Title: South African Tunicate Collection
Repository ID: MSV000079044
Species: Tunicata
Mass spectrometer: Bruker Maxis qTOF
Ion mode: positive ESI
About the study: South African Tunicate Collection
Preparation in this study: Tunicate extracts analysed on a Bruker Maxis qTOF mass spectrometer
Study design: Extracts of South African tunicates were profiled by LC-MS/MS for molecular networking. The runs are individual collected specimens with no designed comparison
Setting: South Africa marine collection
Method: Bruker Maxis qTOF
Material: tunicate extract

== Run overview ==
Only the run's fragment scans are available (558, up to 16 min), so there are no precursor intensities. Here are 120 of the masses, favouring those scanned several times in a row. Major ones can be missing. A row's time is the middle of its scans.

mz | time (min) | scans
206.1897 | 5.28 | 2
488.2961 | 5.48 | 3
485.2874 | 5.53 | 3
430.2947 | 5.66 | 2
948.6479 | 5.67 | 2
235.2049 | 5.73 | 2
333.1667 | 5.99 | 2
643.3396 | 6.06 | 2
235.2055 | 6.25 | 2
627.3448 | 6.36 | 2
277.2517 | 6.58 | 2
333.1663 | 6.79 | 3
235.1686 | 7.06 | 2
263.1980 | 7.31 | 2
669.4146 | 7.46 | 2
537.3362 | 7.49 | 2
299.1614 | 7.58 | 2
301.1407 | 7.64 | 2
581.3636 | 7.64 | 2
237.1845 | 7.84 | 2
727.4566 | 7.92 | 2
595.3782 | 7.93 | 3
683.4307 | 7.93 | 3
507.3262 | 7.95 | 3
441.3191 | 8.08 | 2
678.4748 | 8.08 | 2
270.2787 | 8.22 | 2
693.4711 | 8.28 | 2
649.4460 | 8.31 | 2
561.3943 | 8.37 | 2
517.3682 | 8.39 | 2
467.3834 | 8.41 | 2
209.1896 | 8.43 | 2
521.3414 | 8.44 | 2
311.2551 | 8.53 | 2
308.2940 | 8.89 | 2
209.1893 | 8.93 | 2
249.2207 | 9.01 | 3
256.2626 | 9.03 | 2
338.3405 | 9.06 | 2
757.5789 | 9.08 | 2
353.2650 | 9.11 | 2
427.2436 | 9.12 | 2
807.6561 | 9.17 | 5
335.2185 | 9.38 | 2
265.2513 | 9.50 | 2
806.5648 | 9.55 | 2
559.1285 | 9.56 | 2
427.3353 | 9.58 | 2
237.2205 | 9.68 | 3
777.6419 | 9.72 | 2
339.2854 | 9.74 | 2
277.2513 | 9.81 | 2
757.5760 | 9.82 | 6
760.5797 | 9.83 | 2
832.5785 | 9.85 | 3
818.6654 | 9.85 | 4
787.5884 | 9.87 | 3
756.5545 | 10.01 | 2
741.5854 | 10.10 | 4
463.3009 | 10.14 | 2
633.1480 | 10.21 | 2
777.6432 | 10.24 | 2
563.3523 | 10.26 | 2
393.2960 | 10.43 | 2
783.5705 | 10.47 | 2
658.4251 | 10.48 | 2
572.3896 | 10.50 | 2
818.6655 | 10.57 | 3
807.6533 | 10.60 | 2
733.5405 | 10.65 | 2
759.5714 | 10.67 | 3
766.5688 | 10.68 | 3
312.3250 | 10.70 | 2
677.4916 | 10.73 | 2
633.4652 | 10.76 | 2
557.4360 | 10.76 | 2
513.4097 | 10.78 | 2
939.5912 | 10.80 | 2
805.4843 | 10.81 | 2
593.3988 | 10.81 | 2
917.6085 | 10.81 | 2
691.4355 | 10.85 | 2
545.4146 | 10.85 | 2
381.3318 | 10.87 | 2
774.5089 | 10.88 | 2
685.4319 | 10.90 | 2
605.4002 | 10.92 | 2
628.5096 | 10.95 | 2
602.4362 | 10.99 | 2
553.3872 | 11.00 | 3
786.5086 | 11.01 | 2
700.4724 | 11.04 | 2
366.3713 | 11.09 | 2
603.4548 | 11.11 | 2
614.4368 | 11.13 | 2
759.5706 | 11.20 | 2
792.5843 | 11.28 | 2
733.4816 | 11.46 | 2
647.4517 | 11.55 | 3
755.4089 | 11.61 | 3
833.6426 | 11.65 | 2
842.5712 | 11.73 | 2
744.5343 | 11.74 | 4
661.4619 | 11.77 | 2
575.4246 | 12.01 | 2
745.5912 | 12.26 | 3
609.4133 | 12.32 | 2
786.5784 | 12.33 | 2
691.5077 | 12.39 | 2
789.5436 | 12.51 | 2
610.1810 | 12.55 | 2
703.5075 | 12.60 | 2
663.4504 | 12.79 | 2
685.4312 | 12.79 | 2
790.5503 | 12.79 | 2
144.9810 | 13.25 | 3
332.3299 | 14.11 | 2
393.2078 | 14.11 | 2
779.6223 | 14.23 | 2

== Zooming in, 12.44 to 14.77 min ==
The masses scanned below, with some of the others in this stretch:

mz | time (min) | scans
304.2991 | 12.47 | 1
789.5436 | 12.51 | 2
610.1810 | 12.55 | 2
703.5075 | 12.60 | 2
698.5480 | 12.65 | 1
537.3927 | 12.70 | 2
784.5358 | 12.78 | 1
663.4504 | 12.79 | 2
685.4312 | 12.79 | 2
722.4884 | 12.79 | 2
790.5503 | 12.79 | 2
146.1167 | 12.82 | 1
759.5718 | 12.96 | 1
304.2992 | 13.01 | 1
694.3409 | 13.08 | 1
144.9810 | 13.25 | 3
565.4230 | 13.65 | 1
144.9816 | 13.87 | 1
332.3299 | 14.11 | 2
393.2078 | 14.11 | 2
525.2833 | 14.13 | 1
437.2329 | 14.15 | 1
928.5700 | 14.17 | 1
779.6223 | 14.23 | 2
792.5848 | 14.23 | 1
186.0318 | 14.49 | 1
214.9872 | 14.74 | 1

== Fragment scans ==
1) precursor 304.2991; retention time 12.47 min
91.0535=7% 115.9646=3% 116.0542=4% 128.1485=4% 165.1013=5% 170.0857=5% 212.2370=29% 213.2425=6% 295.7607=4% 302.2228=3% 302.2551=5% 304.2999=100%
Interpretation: The ion is C21H38N+. A better scan would help confirm this.

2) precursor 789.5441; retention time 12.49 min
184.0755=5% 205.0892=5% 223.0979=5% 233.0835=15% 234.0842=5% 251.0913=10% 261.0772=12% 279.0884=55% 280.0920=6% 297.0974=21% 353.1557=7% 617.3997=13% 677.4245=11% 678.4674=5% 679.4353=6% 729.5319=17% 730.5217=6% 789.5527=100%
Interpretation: Tentative composition C44H78NaO10+.
Peaks: 789.5527: C44H78NaO10+ precursor; 679.4353: C36H64NaO10+; 677.4245: C36H62NaO10+; 617.3997: C34H58NaO8+; 279.0884: C14H15O6+; 261.0772: C14H13O5+; 223.0979: C12H15O4+

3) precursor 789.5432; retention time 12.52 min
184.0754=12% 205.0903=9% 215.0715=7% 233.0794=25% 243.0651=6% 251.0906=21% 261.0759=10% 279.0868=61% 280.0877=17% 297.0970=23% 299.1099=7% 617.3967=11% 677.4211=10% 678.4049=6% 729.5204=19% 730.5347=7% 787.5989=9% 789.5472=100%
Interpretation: Tentative composition C44H79NaO8P+. This ion alone may not settle the call.

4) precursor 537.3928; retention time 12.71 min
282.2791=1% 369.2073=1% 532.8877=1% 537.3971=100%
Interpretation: Tentative composition C35H53O4+.

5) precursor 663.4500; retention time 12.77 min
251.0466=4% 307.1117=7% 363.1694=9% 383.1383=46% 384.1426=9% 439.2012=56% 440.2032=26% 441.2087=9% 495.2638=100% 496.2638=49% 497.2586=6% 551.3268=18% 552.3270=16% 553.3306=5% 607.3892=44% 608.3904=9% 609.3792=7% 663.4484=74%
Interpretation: Putatively Tris(2,4-di-tert-butylphenyl)phosphate (C42H63O4P, [M+H]+): c1(C(C)(C)C)ccc(OP(=O)(Oc2ccc(C(C)(C)C)cc2C(C)(C)C)Oc2ccc(C(C)(C)C)cc2C(C)(C)C)c(C(C)(C)C)c1. (Organic acids and derivatives > Organic phosphoric acids and derivatives).
Peaks: 663.4484: C42H64O4P+ precursor; 607.3892: C38H56O4P+ (C4H8 lost); 551.3268: C34H48O4P+; 495.2638: C30H40O4P+; 439.2012: C26H32O4P+; 383.1383: C22H24O4P+

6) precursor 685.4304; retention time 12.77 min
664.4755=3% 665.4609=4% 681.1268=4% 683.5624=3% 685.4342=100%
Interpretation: Comes out with scan 5, and the two masses fit one molecule, C42H63O4P, as [M+H]+ there and [M+Na]+ here. So this ion is probably C42H63NaO4P+.

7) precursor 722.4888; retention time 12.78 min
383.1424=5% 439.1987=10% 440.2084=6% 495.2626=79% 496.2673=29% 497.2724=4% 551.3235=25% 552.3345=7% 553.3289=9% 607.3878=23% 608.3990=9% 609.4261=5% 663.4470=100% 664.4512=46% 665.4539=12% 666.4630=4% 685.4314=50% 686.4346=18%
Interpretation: Tentative composition C44H69NO5P+.

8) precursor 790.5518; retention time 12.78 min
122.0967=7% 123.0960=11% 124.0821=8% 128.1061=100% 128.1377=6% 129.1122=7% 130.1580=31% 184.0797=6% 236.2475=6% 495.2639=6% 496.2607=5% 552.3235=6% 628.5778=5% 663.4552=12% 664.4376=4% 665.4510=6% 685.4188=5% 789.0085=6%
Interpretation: Fragments with one fitting formula: 130.1580 C8H20N+, 122.0967 C8H12N+.

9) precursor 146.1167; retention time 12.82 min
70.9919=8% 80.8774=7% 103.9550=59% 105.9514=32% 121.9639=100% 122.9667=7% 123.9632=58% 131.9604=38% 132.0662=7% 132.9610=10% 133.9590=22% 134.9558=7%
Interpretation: Tentative composition C7H16NO2+. Some main peaks are unassigned, so the spectrum may be mixed.

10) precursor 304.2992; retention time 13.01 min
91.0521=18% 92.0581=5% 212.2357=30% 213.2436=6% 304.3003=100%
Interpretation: The ion is C21H38N+. A better scan would help confirm this.

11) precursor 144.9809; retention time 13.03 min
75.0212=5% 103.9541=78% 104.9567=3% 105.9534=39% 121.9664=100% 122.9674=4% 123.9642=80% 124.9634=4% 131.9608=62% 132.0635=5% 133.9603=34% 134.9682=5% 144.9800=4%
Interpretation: Likely inorganic or metal-containing ion.

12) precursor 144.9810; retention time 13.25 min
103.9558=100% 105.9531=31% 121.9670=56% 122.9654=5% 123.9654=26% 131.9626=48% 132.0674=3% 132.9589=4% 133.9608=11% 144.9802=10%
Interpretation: Likely inorganic or metal-containing ion.

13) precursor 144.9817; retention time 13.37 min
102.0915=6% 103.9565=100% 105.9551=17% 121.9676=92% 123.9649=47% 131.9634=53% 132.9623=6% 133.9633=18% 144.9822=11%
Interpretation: Likely inorganic or metal-containing ion.

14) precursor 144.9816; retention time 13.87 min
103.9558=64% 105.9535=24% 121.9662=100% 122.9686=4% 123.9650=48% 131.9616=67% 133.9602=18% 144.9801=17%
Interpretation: Likely inorganic or metal-containing ion.

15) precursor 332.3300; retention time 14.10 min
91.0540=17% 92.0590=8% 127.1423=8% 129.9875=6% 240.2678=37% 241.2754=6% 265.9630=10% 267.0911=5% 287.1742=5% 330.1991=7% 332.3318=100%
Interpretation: [M]+ of C23H42N; a weak lead is Benzyl-dimethyl-tetradecylammonium, CCCCCCCCCCCCCC[N+](C)(C)Cc1ccccc1 or something close to it. Class: Benzene and substituted derivatives. A better scan would help confirm this.
Peaks: 332.3318: C23H42N+ precursor; 240.2678: C16H34N+ (C7H8 lost); 91.0540: C7H7+

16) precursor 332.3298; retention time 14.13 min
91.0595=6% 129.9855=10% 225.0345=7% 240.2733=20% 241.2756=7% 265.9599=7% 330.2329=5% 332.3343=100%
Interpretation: Tentative composition C23H42N+.

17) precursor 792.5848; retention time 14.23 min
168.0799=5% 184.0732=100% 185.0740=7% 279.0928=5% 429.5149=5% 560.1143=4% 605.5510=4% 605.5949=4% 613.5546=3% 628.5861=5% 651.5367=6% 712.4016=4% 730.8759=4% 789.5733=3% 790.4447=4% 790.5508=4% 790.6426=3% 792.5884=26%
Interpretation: Likely the lipid PC O-38:6 (C46H82NO7P, [M+H]+).
Peaks: 792.5884: C46H83NO7P+ precursor; 184.0732: C5H15NO4P+

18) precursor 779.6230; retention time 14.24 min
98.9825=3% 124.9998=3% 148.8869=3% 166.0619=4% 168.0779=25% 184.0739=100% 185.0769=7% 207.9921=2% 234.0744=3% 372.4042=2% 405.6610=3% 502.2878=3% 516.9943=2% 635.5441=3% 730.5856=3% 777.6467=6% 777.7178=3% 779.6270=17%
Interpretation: Tentative composition C42H88N2O8P+.
Peaks: 779.6270: C42H88N2O8P+ precursor; 184.0739: C5H15NO4P+; 168.0779: C5H15NO3P+

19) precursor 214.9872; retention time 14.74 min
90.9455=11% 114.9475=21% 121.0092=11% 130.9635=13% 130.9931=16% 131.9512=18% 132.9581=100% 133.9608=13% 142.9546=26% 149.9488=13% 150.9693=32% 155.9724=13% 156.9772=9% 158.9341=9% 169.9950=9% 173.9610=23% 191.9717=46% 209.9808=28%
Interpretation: Likely inorganic or metal-containing ion.

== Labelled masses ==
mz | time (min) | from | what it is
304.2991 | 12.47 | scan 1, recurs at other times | probably C21H38N+ (perhaps background, or a peak's tail)
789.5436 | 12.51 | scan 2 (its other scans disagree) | tentatively C44H78NaO10+
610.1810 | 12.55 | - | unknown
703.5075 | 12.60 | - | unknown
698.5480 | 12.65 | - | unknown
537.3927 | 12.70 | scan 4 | tentatively C35H53O4+
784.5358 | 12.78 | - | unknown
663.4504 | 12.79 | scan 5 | putatively Tris(2,4-di-tert-butylphenyl)phosphate, C42H63O4P [M+H]+, usually a lab contaminant
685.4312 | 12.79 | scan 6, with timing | probably [M+Na]+ of the molecule that gives 663.4504 (putatively Tris(2,4-di-tert-butylphenyl)phosphate), usually a lab contaminant
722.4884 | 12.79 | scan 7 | tentatively C44H69NO5P+
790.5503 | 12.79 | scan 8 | unknown
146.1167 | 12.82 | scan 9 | tentatively C7H16NO2+ (the spectrum may be mixed)
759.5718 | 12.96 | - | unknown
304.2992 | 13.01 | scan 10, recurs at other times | probably C21H38N+ (perhaps background, or a peak's tail)
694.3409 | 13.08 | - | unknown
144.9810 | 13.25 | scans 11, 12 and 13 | probably an inorganic or metal-containing ion
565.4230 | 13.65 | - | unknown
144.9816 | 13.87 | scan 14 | probably an inorganic or metal-containing ion
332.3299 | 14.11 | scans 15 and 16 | tentatively Benzyl-dimethyl-tetradecylammonium or an isomer, C23H42N [M]+, usually a lab contaminant
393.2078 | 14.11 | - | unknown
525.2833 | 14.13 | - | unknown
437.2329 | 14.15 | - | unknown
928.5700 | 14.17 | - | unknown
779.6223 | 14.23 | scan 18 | tentatively C42H88N2O8P+
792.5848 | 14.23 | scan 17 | likely PC O-38:6, C46H82NO7P [M+H]+
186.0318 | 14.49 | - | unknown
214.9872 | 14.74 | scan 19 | probably an inorganic or metal-containing ion

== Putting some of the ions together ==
- At 12.79 min, 2 masses probably come from one molecule, putatively Tris(2,4-di-tert-butylphenyl)phosphate (C42H63O4P), usually a lab contaminant: 663.4504 [M+H]+ and 685.4312 [M+Na]+.